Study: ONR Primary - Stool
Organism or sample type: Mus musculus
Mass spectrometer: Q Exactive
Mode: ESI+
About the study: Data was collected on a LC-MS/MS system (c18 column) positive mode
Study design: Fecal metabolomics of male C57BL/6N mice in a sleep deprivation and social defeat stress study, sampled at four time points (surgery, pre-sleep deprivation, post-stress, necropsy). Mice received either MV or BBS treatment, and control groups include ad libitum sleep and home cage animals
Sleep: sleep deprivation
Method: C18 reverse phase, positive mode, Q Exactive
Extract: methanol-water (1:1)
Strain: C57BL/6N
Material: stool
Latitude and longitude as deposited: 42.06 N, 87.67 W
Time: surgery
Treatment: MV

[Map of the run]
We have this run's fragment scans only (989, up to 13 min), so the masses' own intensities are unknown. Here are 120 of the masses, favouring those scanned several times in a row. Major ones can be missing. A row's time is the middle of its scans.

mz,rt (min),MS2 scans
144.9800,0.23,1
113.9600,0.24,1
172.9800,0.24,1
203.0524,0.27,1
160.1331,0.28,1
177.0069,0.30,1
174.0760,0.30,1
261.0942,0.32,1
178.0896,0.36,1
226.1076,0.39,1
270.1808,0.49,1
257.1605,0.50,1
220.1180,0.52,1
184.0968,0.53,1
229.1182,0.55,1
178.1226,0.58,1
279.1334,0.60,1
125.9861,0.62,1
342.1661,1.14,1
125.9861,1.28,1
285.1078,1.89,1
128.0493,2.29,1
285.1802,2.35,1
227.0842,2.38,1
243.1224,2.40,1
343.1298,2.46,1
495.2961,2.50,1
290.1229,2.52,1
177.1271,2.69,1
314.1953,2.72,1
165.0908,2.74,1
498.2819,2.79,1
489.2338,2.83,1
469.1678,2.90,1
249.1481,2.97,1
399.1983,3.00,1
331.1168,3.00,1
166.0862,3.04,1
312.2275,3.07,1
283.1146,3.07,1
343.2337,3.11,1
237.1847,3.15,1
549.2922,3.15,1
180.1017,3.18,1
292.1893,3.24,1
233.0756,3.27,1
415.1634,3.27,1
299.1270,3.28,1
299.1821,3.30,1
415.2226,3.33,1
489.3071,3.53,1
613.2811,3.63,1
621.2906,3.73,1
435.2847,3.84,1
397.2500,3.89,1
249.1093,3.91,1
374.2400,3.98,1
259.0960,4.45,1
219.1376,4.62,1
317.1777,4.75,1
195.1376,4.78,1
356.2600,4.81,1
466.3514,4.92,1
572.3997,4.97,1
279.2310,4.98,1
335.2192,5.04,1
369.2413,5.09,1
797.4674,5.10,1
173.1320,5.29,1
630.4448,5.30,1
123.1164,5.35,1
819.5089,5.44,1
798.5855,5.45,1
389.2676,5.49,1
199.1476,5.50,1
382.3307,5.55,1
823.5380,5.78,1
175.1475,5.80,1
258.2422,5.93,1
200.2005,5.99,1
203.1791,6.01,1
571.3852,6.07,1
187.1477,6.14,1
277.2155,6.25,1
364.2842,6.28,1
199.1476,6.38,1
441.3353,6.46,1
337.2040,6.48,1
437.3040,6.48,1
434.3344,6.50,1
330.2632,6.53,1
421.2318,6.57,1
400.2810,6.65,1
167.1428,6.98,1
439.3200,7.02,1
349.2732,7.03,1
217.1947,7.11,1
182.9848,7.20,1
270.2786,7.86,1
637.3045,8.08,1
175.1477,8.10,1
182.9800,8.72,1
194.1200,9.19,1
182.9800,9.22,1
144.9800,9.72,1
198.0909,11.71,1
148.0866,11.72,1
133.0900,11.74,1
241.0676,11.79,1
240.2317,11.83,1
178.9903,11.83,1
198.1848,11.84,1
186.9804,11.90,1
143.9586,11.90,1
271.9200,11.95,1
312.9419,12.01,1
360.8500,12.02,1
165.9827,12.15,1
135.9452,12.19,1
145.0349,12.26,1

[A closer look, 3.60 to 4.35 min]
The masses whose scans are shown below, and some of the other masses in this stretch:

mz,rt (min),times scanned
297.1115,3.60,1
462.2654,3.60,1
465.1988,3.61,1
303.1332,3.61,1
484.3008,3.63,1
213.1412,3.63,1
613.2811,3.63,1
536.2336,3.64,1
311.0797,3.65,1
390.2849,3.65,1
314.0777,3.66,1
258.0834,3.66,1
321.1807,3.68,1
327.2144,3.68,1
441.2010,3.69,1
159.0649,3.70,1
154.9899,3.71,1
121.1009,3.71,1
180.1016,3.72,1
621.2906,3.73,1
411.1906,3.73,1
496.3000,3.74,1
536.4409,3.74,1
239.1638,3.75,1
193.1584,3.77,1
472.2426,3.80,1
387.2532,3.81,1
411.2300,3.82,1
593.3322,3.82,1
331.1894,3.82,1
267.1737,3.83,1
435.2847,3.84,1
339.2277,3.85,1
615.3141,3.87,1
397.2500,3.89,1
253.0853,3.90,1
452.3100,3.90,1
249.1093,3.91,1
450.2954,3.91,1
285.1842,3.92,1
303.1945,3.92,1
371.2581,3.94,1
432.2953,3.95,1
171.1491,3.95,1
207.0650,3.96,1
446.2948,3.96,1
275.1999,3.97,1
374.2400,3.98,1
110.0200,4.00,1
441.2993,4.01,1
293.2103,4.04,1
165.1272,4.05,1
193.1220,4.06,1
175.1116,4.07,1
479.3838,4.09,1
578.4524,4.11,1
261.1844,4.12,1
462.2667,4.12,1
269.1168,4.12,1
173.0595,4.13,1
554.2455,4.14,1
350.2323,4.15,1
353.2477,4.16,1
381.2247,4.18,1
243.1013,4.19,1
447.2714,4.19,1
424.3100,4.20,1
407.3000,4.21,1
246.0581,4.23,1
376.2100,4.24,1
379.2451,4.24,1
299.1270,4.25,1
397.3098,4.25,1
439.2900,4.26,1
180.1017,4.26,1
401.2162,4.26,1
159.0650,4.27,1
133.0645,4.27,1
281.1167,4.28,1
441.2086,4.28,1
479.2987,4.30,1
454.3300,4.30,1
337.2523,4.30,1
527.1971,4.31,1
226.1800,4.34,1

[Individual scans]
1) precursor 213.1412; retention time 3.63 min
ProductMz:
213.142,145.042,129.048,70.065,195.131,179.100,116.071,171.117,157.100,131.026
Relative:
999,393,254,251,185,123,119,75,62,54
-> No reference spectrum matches. Formula: undetermined. Mass differences fit H2O to 195.131. Low-mass fragments fit 70.065 C4H8N+. Possible markers: 70.065 (proline immonium).

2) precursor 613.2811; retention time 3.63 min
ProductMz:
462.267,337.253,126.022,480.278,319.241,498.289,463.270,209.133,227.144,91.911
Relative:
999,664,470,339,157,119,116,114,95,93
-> Ion formula C26H49N2O10S2+; adduct and structure open. Likely class: Steroids and steroid derivatives.
Annotated peaks: 126.022 = C2H8NO3S+; 209.133 = C16H17+; 480.278 = C22H42NO10+; 498.289 = C23H48NO6S2+

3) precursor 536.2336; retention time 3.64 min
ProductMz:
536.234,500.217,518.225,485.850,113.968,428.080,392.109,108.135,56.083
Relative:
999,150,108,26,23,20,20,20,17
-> Best ion formula, uncertain: C24H34N5O9+.

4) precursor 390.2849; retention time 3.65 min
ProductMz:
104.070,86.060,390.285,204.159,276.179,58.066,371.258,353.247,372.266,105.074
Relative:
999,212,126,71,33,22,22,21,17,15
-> Best ion formula, uncertain: C20H40NO6+. Another ion of the same compound would help confirm this.
Annotated peaks: 204.159 = C10H22NO3+; 390.285 = precursor

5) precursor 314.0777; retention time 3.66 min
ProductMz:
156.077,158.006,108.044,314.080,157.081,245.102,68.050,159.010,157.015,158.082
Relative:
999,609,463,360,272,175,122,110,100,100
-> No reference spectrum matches. Formula: undetermined. Low-mass fragments fit 156.077 C6H10N3O2+, 108.044 C6H6NO+, 68.050 C4H6N+.

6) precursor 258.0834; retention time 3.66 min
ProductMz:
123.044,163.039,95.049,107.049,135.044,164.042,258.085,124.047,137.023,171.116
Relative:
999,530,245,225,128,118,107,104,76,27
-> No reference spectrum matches. Formula: undetermined. Low-mass fragments fit 123.044 C7H7O2+, 107.049 C7H7O+, 95.049 C6H7O+.

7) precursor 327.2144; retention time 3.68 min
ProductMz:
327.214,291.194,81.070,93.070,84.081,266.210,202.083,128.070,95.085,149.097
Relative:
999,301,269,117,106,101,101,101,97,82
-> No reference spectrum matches. Formula: undetermined. Mass differences fit 2 H2O to 291.194. Low-mass fragments fit 95.085 C7H11+, 93.070 C7H9+, 84.081 C5H10N+, 81.070 C6H9+. Possible markers: 84.081 (lysine or pipecolate immonium).

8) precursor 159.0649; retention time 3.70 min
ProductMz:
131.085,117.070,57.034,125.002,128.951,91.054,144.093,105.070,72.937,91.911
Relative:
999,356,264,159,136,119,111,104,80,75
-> Best ion formula, uncertain: C7H11O4+. This scan alone may not settle the call.

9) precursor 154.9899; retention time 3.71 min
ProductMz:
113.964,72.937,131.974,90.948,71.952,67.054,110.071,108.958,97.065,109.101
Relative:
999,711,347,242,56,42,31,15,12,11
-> Likely inorganic or metal-containing ion.

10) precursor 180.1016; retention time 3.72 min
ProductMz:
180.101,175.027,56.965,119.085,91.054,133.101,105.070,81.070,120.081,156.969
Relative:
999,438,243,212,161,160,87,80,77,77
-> Ion C10H14NO2+, likely [M+H]+ of C10H13NO2; structure open.

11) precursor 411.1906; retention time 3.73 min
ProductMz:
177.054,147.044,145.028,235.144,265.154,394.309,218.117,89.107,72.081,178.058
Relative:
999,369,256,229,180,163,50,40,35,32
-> [M+H]+ of C23H26N2O5, probably COc1cc(C=CC(=O)NCCCCNC(=O)C=Cc2ccc(O)cc2)ccc1O. Likely class: Cinnamic acids and derivatives.
Structure candidates for C23H26N2O5 [M+H]+, most likely first: 0.72 COc1cc(C=CC(=O)NCCCCNC(=O)C=Cc2ccc(O)cc2)ccc1O; 0.04 Coumaroyl feruloylputrescine, COc1cc(C=CC(=O)N(CCCCN)C(=O)C=Cc2ccc(O)cc2)ccc1O; 0.24 something else
Annotated peaks: 145.028 = C9H5O2+; 147.044 = C9H7O2+ coumaroyl acylium; 177.054 = C10H9O3+ feruloyl acylium; 218.117 = C13H16NO2+; 235.144 = C13H19N2O2+; 265.154 = C14H21N2O3+

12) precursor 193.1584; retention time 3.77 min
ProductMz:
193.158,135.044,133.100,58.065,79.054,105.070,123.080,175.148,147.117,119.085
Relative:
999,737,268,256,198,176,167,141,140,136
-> Ion formula C13H21O+; adduct and structure open.
Annotated peaks: 79.054 = C6H7+; 105.070 = C8H9+; 119.085 = C9H11+; 123.080 = C8H11O+; 133.100 = C10H13+; 147.117 = C11H15+; 175.148 = C13H19+; 193.158 = precursor

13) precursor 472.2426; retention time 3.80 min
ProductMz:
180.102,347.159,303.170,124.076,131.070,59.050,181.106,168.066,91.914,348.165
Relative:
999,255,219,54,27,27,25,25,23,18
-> Best ion formula, uncertain: C25H34N3O6+. Another ion of the same compound would help confirm this.
Annotated peaks: 124.076 = C7H10NO+; 180.102 = C10H14NO2+; 303.170 = C17H23N2O3+; 347.159 = C18H23N2O5+

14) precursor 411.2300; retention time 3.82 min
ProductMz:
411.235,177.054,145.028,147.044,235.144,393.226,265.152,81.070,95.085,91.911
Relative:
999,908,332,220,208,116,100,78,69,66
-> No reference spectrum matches. Formula candidates: C21H35N2O4S+, score 0.55. The first would be C21H34N2O4S as [M+H]+. Under C21H35N2O4S+: assigned ions: 235.144 C13H19N2O2+, 177.054 C10H9O3+, 147.044 C9H7O2+, 145.028 C9H5O2+, 95.085 C7H11+, 81.070 C6H9+.

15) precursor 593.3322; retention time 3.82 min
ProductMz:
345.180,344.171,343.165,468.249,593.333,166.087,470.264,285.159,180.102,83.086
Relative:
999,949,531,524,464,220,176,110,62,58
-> Ion C33H45N4O6+, likely [M+H]+ of C33H44N4O6; structure open. Likely class: Tetrapyrroles and derivatives.
Structure candidates for C33H44N4O6 [M+H]+, most likely first: 0.12 CCC1=C(C)C(=O)NC1CC1=NC(=Cc2[nH]c(CC3NC(=O)C(CC)C3C)c(C)c2CCC(=O)O)C(CCC(=O)O)=C1C (in silico); 0.04 CCC=C(C)C(Cc1[nH]c(C=C2N=C(CC3NC(=O)C(C)=C3CC)C(C)=C2CCC(=O)O)c(CCC(=O)O)c1C)NC=O; 0.84 something else
Annotated peaks: 83.086 = C6H11+; 166.087 = C9H12NO2+; 180.102 = C10H14NO2+; 285.159 = C17H21N2O2+; 343.165 = C19H23N2O4+; 344.171 = C19H24N2O4+•; 345.180 = C19H25N2O4+; 468.249 = C26H34N3O5+; 470.264 = C26H36N3O5+; 593.333 = precursor

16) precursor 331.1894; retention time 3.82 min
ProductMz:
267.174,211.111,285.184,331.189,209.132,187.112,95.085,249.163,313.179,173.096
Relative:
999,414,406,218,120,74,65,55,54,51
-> [M+H]+ of C20H26O4; a weak lead is 15-Hydroxy-7-oxodehydroabietic acid, CC(C)(O)c1ccc2c(c1)C(=O)CC1C(C)(C(=O)O)CCCC21C or something close to it. Likely class: Prenol lipids.
Structure candidates for C20H26O4 [M+H]+, most likely first: 0.24 15-Hydroxy-7-oxodehydroabietic acid, CC(C)(O)c1ccc2c(c1)C(=O)CC1C(C)(C(=O)O)CCCC21C; 0.12 C=C(CO)c1ccc2c(c1)C(O)CC1C(C)(C(=O)O)CCCC21C; 0.64 something else
Annotated peaks: 95.085 = C7H11+; 173.096 = C12H13O+; 187.112 = C13H15O+; 209.132 = C16H17+; 211.111 = C15H15O+; 249.163 = C19H21+; 267.174 = C19H23O+; 285.184 = C19H25O2+; 313.179 = C20H25O3+; 331.189 = precursor

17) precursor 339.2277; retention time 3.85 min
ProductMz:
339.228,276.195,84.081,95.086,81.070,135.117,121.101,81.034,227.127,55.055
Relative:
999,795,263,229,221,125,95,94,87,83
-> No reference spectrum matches. Formula candidates: C18H31N2O4+, score 0.49. Low-mass fragments fit 135.117 C10H15+, 121.101 C9H13+, 95.086 C7H11+, 84.081 C5H10N+, 81.070 C6H9+, 81.034 C5H5O+, 55.055 C4H7+. Possible markers: 84.081 (lysine or pipecolate immonium).

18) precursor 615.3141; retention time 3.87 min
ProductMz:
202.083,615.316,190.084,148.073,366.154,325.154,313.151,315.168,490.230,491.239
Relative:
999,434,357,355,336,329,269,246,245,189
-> Comes out with scan 15, and the two masses fit one molecule, C33H44N4O6, as [M+H]+ there and [M+Na]+ here. Tentatively Urobilinogen, CCC1=C(C)C(Cc2[nH]c(Cc3[nH]c(CC4NC(=O)C(C)=C4CC)c(C)c3CCC(=O)O)c(CCC(=O)O)c2C)NC1=O (C33H44N4O6, [M+Na]+). Likely class: Tetrapyrroles and derivatives.
Structure candidates for C33H44N4O6 [M+Na]+, most likely first: 0.69 Urobilinogen, CCC1=C(C)C(Cc2[nH]c(Cc3[nH]c(CC4NC(=O)C(C)=C4CC)c(C)c3CCC(=O)O)c(CCC(=O)O)c2C)NC1=O; 0.08 CCC1=C(C)C(Cc2[nH]c(Cc3[nH]c(CC4NC(=O)C(CC)=C4C)c(C)c3CCC(=O)O)c(CCC(=O)O)c2C)NC1=O; 0.23 something else
Annotated peaks: 148.073 = C7H11NNaO+; 190.084 = C9H13NNaO2+; 202.083 = C10H13NNaO2+; 315.168 = C16H24N2NaO3+; 325.154 = C19H21N2O3+; 490.230 = C26H33N3NaO5+; 491.239 = C28H36NaO6+; 615.316 = precursor

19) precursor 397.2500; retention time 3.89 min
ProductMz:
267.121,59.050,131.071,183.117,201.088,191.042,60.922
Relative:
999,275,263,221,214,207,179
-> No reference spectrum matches. Formula: undetermined. Low-mass fragments fit 131.071 C6H11O3+, 59.050 C3H7O+.

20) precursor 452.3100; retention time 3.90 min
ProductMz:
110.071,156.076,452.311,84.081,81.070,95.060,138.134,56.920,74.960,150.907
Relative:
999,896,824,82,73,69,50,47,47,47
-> Best ion formula, uncertain: C24H42N3O5+. Another ion of the same compound would help confirm this.
Annotated peaks: 81.070 = C6H9+; 84.081 = C5H10N+; 95.060 = C5H7N2+; 110.071 = C5H8N3+; 156.076 = C6H10N3O2+; 452.311 = precursor

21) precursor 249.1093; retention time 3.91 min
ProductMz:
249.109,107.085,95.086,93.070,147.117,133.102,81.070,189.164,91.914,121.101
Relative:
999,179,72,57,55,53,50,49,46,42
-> Best ion formula, uncertain: C12H18NaO4+.
Structure candidates for C12H18O4 [M+Na]+, most likely first: 0.10 dimethyl bicyclo[3.2.1]octane-1,5-dicarboxylate, COC(=O)C12CCCC(C(=O)OC)(CC1)C2; 0.04 2-(4-methoxycarbonyl-1-bicyclo[2.2.2]octanyl)acetic acid, COC(=O)C12CCC(CC(=O)O)(CC1)CC2; 0.86 something else
Annotated peaks: 81.070 = C6H9+; 93.070 = C7H9+; 95.086 = C7H11+; 107.085 = C8H11+; 121.101 = C9H13+; 133.102 = C10H13+; 147.117 = C11H15+; 249.109 = precursor

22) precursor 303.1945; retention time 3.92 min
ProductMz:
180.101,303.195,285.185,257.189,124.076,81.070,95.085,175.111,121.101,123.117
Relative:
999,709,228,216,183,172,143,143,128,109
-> Best ion formula, uncertain: C19H27O3+.
Structure candidates for C19H26O3 [M+H]+, most likely first: 0.14 CC12CCCC3(COC1=O)C1CCC4CC1(CCC23)CC4=O; 0.05 C=C1C2C3(C)CCCC2(COC3=O)C2CCC3CC12CC3O; 0.05 CC12CCCC3(OC1=O)C2CCC12CC(=O)C(CCC13C)C2; 0.76 something else
Annotated peaks: 81.070 = C6H9+; 95.085 = C7H11+; 121.101 = C9H13+; 123.117 = C9H15+; 175.111 = C12H15O+; 257.189 = C18H25O+; 285.185 = C19H25O2+; 303.195 = precursor

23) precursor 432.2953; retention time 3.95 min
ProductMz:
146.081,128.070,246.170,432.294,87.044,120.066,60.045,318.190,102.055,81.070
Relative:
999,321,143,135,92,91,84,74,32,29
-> Best ion formula, uncertain: C22H42NO7+. This scan alone may not settle the call.
Annotated peaks: 60.045 = C2H6NO+; 87.044 = C4H7O2+; 120.066 = C4H10NO3+; 128.070 = C6H10NO2+; 146.081 = C6H12NO3+; 246.170 = C12H24NO4+; 318.190 = C15H28NO6+; 432.294 = precursor

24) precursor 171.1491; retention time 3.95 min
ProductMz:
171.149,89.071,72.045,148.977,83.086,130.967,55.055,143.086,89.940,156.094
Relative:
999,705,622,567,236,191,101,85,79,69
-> [M+H]+ of C9H18N2O; a weak lead is 3-Cyclohexyl-1,1-dimethylurea, CN(C)C(=O)NC1CCCCC1 or something close to it.
Structure candidates for C9H18N2O [M+H]+, most likely first: 0.47 3-Cyclohexyl-1,1-dimethylurea, CN(C)C(=O)NC1CCCCC1; 0.53 something else
Annotated peaks: 55.055 = C4H7+; 72.045 = C3H6NO+; 83.086 = C6H11+; 89.071 = C3H9N2O+; 171.149 = precursor

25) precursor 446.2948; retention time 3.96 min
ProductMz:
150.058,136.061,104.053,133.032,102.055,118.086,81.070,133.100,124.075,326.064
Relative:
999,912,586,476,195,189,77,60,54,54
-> Ion C23H44NO5S+, likely [M+H]+ of C23H43NO5S; structure open.
Annotated peaks: 81.070 = C6H9+; 102.055 = C4H8NO2+; 104.053 = C4H10NS+; 118.086 = C5H12NO2+; 124.075 = C7H10NO+; 133.032 = C5H9O2S+; 133.100 = C10H13+; 150.058 = C5H12NO2S+

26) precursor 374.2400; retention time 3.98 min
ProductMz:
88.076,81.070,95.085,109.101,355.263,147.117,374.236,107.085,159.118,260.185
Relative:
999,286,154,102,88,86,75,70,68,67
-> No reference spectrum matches. Formula: undetermined. Low-mass fragments fit 147.117 C11H15+, 109.101 C8H13+, 107.085 C8H11+, 95.085 C7H11+, 88.076 C4H10NO+, 81.070 C6H9+.

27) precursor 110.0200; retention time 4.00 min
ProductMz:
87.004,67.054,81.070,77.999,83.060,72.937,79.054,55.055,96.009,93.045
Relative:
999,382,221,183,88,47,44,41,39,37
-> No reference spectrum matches. Formula: undetermined.

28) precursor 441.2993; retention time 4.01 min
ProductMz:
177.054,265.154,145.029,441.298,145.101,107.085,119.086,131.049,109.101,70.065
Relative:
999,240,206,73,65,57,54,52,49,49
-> Ion formula C28H41O4+; adduct and structure open. This scan alone may not settle the call.
Annotated peaks: 107.085 = C8H11+; 109.101 = C8H13+; 119.086 = C9H11+; 131.049 = C9H7O+; 145.029 = C9H5O2+; 145.101 = C11H13+; 177.054 = C10H9O3+; 441.298 = precursor

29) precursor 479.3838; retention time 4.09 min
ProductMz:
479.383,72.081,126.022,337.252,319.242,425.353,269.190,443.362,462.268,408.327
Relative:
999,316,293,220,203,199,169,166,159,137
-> [M+H]+ of C28H50N2O4; probably Putrescine-CA, CC(CCC(=O)NCCCCN)C1CCC2C3C(O)CC4CC(O)CCC4(C)C3CC(O)C12C or a near isomer. Likely class: Steroids and steroid derivatives.
Structure candidates for C28H50N2O4 [M+H]+, most likely first: 0.15 Putrescine-CA, CC(CCC(=O)NCCCCN)C1CCC2C3C(O)CC4CC(O)CCC4(C)C3CC(O)C12C; 0.07 CC(CCC(=O)NCCCCN)C1CCC2C3C(O)C(O)C4CC(O)CCC4(C)C3CCC12C (in silico); 0.78 something else
Annotated peaks: 72.081 = C4H10N+; 408.327 = C28H42NO+; 425.353 = C28H45N2O+; 443.362 = C28H47N2O2+; 479.383 = precursor

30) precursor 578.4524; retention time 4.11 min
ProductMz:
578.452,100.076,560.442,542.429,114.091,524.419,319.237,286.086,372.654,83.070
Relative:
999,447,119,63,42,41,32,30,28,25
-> Ion C33H60N3O5+, likely [M+H]+ of C33H59N3O5; structure open.
Structure candidates for C33H59N3O5 [M+H]+, most likely first: 0.25 CC(=O)NCCCCNCCCNC(=O)CCC(C)C1CCC2C3C(O)C(O)C4CC(O)CCC4(C)C3CCC12C; 0.17 N-acetyl-spermidine-CA, CC(=O)NCCCCNCCCNC(=O)CCC(C)C1CCC2C3C(O)CC4CC(O)CCC4(C)C3CC(O)C12C; 0.10 CC(=O)NCCCNCCCCNC(=O)CCC(C)C1CCC2C3C(O)CC4CC(O)CCC4(C)C3CC(O)C12C (in silico); 0.48 something else
Annotated peaks: 100.076 = C5H10NO+; 114.091 = C6H12NO+; 319.237 = C19H31N2O2+; 542.429 = C33H56N3O3+; 560.442 = C33H58N3O4+; 578.452 = precursor

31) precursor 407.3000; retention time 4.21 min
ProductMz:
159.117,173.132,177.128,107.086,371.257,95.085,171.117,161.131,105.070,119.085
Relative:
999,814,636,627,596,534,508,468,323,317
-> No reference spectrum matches. Formula candidates: C21H43O7+, score 0.62. The first would be C21H42O7 as [M+H]+. Under C21H43O7+: assigned product ions: 177.128 C12H17O+, 173.132 C13H17+, 171.117 C13H15+, 161.131 C12H17+, 159.117 C12H15+, 119.085 C9H11+, 107.086 C8H11+, 105.070 C8H9+, 95.085 C7H11+.

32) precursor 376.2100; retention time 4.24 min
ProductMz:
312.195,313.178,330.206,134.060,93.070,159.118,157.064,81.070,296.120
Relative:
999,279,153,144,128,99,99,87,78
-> Best ion formula, uncertain: C21H30NO5+.
Annotated peaks: 81.070 = C6H9+; 93.070 = C7H9+; 134.060 = C8H8NO+; 157.064 = C11H9O+; 312.195 = C20H26NO2+; 330.206 = C20H28NO3+

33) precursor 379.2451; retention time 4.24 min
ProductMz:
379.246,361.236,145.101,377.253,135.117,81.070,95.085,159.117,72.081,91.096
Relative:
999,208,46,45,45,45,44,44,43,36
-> Best ion formula, uncertain: C20H36NaO5+.

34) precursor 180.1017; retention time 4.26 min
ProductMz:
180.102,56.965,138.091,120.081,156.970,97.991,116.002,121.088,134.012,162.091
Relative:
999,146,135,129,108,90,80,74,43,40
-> Ion formula C10H14NO2+; adduct and structure open.

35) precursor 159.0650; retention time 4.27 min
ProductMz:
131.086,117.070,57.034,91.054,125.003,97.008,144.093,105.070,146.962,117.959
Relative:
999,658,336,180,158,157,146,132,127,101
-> Best ion formula, uncertain: C7H11O4+. This scan alone may not settle the call.

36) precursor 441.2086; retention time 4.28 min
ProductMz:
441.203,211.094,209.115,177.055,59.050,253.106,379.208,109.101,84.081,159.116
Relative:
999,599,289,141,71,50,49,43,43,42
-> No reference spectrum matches. Formula: undetermined. Low-mass fragments fit 109.101 C8H13+, 84.081 C5H10N+, 59.050 C3H7O+.

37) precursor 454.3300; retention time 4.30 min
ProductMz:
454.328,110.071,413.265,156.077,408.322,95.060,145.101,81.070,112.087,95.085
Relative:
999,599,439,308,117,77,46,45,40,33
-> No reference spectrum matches. Formula: undetermined. Low-mass fragments fit 156.077 C6H10N3O2+, 145.101 C11H13+, 112.087 C5H10N3+, 110.071 C5H8N3+, 95.085 C7H11+, 95.060 C5H7N2+, 81.070 C6H9+. Possible markers: 110.071 (histidine immonium).

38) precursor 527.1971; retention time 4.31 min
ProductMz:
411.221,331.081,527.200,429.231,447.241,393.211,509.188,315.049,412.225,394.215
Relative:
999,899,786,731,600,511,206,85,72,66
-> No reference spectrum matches. Formula candidates: C25H36ClN2O6S+, score 0.09. Mass differences fit H2O to 509.188, SO3 to 447.241.

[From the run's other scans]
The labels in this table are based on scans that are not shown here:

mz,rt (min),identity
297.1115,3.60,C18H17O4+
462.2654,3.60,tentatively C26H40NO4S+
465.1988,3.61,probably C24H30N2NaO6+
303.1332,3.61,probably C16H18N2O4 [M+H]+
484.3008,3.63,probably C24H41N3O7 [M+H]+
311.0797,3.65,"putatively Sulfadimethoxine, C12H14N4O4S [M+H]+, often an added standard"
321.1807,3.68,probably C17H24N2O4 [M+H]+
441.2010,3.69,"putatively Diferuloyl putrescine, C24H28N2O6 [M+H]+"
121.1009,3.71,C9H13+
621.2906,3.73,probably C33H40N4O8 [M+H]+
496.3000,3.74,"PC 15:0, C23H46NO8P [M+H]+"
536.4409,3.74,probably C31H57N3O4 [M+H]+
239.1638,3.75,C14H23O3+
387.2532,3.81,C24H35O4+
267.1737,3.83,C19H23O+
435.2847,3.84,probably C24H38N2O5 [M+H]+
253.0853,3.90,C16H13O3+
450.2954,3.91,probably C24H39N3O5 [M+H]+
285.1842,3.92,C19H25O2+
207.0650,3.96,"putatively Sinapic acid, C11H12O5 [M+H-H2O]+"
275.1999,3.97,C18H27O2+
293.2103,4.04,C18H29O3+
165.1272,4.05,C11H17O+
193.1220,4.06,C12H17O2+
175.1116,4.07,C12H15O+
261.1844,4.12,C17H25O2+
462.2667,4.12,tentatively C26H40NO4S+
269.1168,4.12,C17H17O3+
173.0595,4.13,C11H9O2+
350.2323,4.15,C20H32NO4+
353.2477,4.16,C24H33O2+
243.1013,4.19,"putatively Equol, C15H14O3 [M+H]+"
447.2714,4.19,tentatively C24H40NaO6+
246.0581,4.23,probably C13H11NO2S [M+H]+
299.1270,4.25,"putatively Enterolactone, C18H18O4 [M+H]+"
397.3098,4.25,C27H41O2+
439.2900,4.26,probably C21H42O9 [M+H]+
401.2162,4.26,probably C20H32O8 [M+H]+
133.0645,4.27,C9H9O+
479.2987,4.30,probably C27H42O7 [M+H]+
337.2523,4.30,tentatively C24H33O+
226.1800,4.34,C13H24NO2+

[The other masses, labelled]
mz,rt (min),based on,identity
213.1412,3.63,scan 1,no label
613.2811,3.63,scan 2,C26H49N2O10S2+
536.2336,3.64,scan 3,tentatively C24H34N5O9+
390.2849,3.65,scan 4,tentatively C20H40NO6+
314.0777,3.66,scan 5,no label
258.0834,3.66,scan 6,no label
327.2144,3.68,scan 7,no label
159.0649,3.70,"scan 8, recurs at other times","tentatively C7H11O4+ (perhaps background, or a peak's tail)"
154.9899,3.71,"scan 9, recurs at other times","probably an inorganic or metal-containing ion (perhaps background, or a peak's tail)"
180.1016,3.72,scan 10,probably C10H13NO2 [M+H]+
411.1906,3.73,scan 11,"likely COc1cc(C=CC(=O)NCCCCNC(=O)C=Cc2ccc(O)cc2)ccc1O, C23H26N2O5 [M+H]+"
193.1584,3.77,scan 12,C13H21O+
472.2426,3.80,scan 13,tentatively C25H34N3O6+
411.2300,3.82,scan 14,no label
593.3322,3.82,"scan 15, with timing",probably [M+H]+ of the molecule that gives 615.3141 (tentatively Urobilinogen)
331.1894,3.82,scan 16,"tentatively 15-Hydroxy-7-oxodehydroabietic acid or an isomer, C20H26O4 [M+H]+"
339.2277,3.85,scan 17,no label
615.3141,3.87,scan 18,"tentatively Urobilinogen, C33H44N4O6 [M+Na]+"
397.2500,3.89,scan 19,no label
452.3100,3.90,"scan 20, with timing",probably [M+NH4]+ of the molecule that gives 435.2847 (C24H38N2O5)
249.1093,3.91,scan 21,tentatively C12H18NaO4+
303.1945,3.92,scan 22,tentatively C19H27O3+
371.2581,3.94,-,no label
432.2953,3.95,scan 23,tentatively C22H42NO7+
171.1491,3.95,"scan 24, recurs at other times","tentatively 3-Cyclohexyl-1,1-dimethylurea or an isomer, C9H18N2O [M+H]+ (perhaps background, or a peak's tail)"
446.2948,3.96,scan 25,probably C23H43NO5S [M+H]+
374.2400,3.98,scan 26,no label
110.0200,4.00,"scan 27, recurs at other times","no label (perhaps background, or a peak's tail)"
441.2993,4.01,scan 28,probably C28H41O4+
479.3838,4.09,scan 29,"likely Putrescine-CA or an isomer, C28H50N2O4 [M+H]+"
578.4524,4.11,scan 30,probably C33H59N3O5 [M+H]+
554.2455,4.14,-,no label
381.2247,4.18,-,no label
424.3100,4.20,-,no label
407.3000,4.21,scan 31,no label
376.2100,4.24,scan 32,tentatively C21H30NO5+
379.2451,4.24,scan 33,tentatively C20H36NaO5+
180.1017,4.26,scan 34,probably C10H14NO2+
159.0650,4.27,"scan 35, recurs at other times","tentatively C7H11O4+ (perhaps background, or a peak's tail)"
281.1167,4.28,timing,probably [M+H-H2O]+ of the molecule that gives 299.1270 (putatively Enterolactone)
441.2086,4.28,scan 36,no label
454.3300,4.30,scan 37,no label
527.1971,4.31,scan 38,no label

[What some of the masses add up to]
- At 3.84 min, 2 masses probably come from one molecule, C24H38N2O5: 435.2847 [M+H]+ and 452.3100 [M+NH4]+.
- At 3.87 min, 2 masses probably come from one molecule, tentatively Urobilinogen (C33H44N4O6): 615.3141 [M+Na]+ and 593.3322 [M+H]+.
- At 4.25 min, 2 masses probably come from one molecule, putatively Enterolactone (C18H18O4): 299.1270 [M+H]+ and 281.1167 [M+H-H2O]+.